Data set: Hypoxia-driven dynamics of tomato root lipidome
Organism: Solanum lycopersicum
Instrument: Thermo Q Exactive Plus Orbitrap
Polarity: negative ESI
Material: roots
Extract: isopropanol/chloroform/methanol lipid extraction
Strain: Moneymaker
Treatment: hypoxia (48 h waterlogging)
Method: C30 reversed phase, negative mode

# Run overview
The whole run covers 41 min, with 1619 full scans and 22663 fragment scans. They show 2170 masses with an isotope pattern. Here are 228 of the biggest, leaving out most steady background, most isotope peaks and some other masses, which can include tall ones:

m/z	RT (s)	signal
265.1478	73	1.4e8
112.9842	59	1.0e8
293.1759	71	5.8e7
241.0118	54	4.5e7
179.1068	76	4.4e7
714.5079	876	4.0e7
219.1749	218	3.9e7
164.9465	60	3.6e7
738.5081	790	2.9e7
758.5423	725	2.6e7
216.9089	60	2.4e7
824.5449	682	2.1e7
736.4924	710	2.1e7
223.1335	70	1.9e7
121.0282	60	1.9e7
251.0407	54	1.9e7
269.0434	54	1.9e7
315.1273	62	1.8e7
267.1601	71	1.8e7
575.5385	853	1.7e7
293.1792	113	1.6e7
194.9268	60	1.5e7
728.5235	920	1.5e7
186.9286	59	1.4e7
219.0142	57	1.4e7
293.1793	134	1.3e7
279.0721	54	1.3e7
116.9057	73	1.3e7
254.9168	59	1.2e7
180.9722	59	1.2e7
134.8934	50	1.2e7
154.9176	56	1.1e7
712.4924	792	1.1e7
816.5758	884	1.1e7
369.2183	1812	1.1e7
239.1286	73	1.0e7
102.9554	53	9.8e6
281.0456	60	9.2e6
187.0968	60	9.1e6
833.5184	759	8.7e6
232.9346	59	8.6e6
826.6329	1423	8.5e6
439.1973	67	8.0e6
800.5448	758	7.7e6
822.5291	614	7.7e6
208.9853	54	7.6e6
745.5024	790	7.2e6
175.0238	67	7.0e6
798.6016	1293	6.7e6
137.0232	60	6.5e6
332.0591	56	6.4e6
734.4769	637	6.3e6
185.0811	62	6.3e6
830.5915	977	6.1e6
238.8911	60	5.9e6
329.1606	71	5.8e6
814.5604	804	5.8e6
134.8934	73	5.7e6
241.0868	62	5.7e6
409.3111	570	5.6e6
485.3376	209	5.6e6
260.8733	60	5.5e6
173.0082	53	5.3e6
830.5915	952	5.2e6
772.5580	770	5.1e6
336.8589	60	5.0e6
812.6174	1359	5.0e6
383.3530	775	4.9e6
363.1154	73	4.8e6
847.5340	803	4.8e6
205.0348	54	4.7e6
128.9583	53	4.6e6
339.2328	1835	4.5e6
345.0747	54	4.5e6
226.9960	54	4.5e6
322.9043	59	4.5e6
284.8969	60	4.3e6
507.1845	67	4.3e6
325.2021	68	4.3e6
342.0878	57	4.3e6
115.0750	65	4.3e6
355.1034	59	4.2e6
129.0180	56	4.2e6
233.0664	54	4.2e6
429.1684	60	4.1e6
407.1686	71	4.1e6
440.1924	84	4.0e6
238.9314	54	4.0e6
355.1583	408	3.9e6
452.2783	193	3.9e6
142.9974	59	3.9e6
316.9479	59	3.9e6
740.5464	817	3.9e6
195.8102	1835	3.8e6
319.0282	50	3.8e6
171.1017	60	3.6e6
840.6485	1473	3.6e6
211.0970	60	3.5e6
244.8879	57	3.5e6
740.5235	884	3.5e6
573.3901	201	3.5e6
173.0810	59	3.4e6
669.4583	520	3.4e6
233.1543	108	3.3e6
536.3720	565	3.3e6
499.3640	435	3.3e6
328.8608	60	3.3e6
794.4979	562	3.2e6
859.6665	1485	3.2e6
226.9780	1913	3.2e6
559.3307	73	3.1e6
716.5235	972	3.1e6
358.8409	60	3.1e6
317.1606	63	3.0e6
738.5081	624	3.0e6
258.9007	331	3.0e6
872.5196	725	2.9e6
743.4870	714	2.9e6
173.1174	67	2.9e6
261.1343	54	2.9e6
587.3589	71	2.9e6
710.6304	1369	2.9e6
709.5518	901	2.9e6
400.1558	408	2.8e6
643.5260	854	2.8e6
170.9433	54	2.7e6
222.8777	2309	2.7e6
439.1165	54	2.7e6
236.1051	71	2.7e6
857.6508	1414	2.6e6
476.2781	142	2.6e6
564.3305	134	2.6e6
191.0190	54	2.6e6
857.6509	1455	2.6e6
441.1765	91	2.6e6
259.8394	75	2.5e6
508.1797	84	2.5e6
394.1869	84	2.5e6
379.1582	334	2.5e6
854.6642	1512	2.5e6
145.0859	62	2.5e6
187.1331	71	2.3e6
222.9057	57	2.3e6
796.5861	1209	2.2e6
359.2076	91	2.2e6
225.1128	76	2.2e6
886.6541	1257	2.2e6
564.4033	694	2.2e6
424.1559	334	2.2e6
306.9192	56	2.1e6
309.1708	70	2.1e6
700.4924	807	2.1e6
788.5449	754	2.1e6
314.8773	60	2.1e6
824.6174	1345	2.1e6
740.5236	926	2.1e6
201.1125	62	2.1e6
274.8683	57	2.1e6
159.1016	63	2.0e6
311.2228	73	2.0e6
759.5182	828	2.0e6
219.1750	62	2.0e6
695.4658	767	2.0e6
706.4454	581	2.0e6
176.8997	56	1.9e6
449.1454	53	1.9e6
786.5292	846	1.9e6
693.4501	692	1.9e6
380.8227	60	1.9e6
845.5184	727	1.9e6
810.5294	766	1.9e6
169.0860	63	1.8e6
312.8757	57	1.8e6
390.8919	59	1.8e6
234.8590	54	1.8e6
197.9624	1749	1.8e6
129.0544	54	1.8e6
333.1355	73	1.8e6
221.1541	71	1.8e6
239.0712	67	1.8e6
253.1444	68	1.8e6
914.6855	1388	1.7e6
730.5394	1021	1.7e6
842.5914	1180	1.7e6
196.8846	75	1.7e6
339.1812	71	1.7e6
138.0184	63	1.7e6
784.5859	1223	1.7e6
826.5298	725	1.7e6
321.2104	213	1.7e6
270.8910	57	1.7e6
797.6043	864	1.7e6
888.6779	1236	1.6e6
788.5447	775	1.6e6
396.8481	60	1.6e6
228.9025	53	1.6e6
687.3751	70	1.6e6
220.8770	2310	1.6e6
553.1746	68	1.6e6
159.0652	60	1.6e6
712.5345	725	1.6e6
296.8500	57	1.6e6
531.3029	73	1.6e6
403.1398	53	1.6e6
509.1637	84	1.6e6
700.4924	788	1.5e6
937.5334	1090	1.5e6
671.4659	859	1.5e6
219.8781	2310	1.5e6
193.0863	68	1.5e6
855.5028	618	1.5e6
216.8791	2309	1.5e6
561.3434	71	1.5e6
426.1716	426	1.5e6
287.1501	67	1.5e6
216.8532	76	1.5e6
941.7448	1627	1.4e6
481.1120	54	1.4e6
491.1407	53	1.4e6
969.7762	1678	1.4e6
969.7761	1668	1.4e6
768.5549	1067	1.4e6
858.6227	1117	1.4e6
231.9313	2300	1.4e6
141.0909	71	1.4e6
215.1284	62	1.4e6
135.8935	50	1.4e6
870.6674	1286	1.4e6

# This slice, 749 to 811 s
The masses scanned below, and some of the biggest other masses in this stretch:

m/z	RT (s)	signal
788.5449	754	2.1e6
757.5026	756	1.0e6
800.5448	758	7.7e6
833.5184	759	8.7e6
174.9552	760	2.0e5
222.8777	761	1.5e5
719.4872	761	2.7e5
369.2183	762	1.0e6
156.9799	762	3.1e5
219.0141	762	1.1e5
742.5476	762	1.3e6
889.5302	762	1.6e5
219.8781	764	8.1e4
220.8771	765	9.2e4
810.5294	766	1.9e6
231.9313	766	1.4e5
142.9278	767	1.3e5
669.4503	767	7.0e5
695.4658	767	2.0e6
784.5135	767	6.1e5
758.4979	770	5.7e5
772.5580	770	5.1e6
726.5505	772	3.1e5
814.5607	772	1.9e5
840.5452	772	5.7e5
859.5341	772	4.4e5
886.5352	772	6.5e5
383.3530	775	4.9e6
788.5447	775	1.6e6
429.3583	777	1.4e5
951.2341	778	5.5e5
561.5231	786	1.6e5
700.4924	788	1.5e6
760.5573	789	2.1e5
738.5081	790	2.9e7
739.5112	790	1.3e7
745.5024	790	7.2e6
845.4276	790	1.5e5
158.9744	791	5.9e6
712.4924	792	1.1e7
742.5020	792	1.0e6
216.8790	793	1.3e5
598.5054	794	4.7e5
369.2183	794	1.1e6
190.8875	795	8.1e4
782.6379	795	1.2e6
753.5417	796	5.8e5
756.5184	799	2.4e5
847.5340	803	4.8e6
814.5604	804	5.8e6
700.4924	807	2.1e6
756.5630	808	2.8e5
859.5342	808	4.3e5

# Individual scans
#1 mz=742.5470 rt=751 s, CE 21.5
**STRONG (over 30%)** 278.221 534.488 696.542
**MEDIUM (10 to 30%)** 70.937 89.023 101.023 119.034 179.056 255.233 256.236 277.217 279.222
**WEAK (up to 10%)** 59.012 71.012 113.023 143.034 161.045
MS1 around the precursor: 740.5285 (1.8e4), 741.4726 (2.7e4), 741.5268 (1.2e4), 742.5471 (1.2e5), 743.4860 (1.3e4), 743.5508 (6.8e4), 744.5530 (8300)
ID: Ion formula C41H76NO10-; adduct and structure open. Confidence 0.98. Class: Sphingolipids.
Fragment ions: 696.542 C40H74NO8- | 534.488 C34H64NO3- | 277.217 C18H29O2- | 255.233 C16H31O2- | 179.056 C6H11O6- | 161.045 C6H9O5-

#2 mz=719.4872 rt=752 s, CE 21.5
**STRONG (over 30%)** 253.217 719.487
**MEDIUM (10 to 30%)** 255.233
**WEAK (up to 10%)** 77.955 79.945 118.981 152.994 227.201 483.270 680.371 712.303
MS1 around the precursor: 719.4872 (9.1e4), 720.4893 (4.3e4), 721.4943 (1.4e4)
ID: phosphatidylglycerol (or its isomer BMP); PG 16:0_16:1; C38H73O10P; [M-H]-.
Fragment ions: 719.487 C38H72O10P- (precursor) | 255.233 C16H31O2- | 253.217 C16H29O2- | 227.201 C14H27O2-

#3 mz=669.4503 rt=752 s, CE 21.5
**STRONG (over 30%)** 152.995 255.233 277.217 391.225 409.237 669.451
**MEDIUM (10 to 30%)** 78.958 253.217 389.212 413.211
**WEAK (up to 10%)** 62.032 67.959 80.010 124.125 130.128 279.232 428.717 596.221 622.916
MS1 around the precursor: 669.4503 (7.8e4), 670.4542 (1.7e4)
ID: The fragments point to phosphatidic acid: PA 16:0_18:3, C37H67O8P, [M-H]-.
Fragment ions: 669.451 C37H66O8P- (precursor) | 391.225 C19H36O6P- | 277.217 C18H29O2- | 255.233 C16H31O2- | 253.217 C16H29O2- | 152.995 C3H6O5P-

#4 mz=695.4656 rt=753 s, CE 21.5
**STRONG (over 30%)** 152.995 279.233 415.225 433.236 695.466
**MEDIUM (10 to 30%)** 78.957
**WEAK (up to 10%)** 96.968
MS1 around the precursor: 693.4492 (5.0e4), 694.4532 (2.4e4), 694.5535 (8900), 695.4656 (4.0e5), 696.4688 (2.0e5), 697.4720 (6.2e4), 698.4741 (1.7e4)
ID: The fragments point to phosphatidic acid: PA 18:2_18:2, C39H69O8P, [M-H]-.
Fragment ions: 695.466 C39H68O8P- (precursor) | 433.236 C21H38O7P- | 415.225 C21H36O6P- | 279.233 C18H31O2-

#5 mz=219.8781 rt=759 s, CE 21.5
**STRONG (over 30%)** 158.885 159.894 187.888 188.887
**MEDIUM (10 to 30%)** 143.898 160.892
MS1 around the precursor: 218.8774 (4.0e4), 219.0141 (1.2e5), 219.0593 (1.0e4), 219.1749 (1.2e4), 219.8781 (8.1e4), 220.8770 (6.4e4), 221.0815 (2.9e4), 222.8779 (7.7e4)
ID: Likely inorganic or metal-containing ion. Confidence 0.80.

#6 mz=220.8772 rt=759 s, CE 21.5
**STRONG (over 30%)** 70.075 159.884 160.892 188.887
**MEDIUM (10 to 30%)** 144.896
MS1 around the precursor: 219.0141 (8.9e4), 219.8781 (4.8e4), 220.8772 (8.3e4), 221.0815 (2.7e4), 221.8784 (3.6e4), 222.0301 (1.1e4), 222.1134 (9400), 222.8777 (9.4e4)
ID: Likely inorganic or metal-containing ion. Confidence 0.80.

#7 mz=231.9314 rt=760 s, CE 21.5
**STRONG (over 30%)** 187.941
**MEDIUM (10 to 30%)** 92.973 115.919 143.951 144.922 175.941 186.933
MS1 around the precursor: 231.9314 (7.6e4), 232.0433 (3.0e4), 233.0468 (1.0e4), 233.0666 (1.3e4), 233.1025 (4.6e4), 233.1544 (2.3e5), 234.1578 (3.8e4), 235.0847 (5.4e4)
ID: Likely inorganic or metal-containing ion. Confidence 0.80.

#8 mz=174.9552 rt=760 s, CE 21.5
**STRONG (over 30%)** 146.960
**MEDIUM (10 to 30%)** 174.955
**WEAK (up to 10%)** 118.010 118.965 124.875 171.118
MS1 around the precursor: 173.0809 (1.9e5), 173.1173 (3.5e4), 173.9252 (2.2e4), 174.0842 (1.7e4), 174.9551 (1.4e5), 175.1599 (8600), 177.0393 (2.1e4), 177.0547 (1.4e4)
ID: Likely inorganic or metal-containing ion. Confidence 0.65.

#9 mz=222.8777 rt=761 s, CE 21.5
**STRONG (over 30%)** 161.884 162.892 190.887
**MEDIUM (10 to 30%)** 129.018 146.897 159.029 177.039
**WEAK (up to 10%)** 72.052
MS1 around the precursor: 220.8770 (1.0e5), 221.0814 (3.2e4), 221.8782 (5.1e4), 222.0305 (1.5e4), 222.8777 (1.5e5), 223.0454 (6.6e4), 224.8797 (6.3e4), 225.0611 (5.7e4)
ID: Likely inorganic or metal-containing ion. Confidence 0.80.

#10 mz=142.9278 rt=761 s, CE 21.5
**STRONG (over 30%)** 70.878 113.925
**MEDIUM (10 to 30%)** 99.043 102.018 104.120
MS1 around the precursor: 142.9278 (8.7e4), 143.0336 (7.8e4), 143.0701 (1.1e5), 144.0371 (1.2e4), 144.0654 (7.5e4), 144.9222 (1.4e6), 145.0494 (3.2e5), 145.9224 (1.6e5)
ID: Likely inorganic or metal-containing ion. A better scan would help confirm this. Confidence 0.78. The spectrum may be mixed.

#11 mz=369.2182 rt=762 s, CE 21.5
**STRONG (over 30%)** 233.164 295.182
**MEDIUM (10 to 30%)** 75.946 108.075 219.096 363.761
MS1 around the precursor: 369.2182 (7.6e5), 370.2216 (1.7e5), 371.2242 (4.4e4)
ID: Best ion formula, uncertain: C22H29N2O3-. A better scan would help confirm this.

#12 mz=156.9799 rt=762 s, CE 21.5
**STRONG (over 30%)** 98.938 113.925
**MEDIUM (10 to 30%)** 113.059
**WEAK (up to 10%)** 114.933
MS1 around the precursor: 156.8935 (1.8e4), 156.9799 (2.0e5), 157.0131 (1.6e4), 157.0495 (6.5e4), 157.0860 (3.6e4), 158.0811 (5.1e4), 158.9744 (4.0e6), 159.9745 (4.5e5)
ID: Likely inorganic or metal-containing ion. Confidence 0.80.

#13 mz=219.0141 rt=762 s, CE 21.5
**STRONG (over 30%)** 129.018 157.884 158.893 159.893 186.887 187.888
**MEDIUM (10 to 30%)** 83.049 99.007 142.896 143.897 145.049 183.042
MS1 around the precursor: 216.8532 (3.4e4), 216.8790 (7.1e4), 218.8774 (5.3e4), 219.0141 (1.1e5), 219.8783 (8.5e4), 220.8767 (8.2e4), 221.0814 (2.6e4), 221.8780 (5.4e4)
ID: Likely inorganic or metal-containing ion. Confidence 0.80.

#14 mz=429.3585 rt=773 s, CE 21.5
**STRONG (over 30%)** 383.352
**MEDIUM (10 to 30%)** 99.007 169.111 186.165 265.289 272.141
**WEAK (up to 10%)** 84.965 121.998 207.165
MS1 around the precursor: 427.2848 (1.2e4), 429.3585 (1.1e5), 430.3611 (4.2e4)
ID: Ion formula C25H49O5-; adduct and structure open. Confidence 0.95.
Fragment ions: 383.352 C24H47O3-

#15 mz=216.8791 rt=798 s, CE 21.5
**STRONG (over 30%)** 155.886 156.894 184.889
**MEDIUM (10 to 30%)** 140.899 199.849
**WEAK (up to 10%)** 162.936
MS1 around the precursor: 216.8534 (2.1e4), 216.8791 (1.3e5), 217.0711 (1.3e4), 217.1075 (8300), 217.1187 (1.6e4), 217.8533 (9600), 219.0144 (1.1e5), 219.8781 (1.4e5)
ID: Likely inorganic or metal-containing ion. Confidence 0.80.

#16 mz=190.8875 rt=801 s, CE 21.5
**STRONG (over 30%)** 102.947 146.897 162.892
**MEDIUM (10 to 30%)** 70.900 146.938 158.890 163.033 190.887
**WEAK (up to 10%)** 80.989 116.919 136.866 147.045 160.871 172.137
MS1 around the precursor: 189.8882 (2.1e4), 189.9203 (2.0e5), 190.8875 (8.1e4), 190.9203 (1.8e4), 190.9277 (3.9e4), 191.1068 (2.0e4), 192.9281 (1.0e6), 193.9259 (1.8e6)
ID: Likely inorganic or metal-containing ion. Confidence 0.80. The spectrum may be mixed.

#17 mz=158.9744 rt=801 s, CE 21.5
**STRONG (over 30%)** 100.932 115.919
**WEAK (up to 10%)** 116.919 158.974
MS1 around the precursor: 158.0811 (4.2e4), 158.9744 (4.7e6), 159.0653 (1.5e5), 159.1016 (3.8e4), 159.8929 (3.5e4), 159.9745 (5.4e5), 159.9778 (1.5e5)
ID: Likely inorganic or metal-containing ion. Confidence 0.80.

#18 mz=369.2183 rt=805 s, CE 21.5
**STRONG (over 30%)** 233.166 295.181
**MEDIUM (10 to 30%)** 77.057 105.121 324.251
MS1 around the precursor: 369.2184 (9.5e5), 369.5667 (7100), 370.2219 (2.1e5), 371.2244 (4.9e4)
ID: Best ion formula, uncertain: C22H29N2O3-. Confidence 0.71.
Fragment ions: 295.181 C19H23N2O- | 233.166 C14H21N2O-

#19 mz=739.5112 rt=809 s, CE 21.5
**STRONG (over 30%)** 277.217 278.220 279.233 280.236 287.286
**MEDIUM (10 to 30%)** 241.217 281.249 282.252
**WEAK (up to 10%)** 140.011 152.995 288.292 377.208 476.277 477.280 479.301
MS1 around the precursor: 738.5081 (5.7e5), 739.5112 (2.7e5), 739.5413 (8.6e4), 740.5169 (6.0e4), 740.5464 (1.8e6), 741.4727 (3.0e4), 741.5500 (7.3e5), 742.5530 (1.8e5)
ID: Lipid PE 36:4 (C41H74NO8P, [M-H]-); chains and positions are not fixed. What was isolated is the M+1 isotope of that ion. Confidence 0.92.

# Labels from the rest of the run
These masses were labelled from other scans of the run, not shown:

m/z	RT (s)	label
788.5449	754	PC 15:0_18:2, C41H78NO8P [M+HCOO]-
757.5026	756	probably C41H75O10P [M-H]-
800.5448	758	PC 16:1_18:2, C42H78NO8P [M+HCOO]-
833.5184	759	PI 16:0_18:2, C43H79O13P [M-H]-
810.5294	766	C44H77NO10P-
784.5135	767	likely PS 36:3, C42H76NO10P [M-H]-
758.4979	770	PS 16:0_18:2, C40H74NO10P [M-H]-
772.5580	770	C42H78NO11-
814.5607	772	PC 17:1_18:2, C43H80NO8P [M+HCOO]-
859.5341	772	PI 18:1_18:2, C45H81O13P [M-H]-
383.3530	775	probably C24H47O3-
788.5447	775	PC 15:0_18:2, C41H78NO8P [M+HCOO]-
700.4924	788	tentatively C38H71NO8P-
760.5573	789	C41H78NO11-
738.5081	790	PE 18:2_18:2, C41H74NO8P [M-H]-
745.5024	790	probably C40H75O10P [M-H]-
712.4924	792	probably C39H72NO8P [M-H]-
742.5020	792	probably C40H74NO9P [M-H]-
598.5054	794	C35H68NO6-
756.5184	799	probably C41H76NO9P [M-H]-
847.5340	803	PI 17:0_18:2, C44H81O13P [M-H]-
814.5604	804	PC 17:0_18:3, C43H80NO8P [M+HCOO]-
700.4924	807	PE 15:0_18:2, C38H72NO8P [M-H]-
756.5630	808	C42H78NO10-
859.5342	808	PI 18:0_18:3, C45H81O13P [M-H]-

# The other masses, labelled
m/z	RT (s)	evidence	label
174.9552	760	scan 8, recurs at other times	probably an inorganic or metal-containing ion (perhaps background, or a peak's tail)
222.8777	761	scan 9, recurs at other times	probably an inorganic or metal-containing ion (perhaps background, or a peak's tail)
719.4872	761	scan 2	PG 16:0_16:1 or its isomer BMP, C38H73O10P [M-H]-
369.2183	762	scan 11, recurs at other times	tentatively C22H29N2O3- (perhaps background, or a peak's tail)
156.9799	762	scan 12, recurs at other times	probably an inorganic or metal-containing ion (perhaps background, or a peak's tail)
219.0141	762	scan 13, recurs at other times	probably an inorganic or metal-containing ion (perhaps background, or a peak's tail)
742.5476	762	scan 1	C41H76NO10-
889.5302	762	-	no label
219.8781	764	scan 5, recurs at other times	probably an inorganic or metal-containing ion (perhaps background, or a peak's tail)
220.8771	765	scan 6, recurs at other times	probably an inorganic or metal-containing ion (perhaps background, or a peak's tail)
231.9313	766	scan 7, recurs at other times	probably an inorganic or metal-containing ion (perhaps background, or a peak's tail)
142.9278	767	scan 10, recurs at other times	probably an inorganic or metal-containing ion (perhaps background, or a peak's tail)
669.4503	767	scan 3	PA 16:0_18:3, C37H67O8P [M-H]-
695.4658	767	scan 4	PA 18:2_18:2, C39H69O8P [M-H]-
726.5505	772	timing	probably [M-H]- of the molecule that gives 772.5580 (C41H77NO9)
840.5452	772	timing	probably [M+HCOO+HCOONa]- of the molecule that gives 772.5580 (C41H77NO9)
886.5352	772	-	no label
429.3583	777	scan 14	C25H49O5-
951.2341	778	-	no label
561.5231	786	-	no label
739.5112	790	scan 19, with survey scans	probably an isotope peak of 738.5081
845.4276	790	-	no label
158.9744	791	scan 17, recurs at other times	probably an inorganic or metal-containing ion (perhaps background, or a peak's tail)
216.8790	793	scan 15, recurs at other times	probably an inorganic or metal-containing ion (perhaps background, or a peak's tail)
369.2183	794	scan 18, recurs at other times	tentatively C22H29N2O3- (perhaps background, or a peak's tail)
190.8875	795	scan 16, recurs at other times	probably an inorganic or metal-containing ion (perhaps background, or a peak's tail)
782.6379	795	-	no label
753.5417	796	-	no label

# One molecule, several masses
- At 770 s, 3 masses probably come from one molecule, C41H77NO9: 772.5580 [M+HCOO]-, 726.5505 [M-H]- and 840.5452 [M+HCOO+HCOONa]-.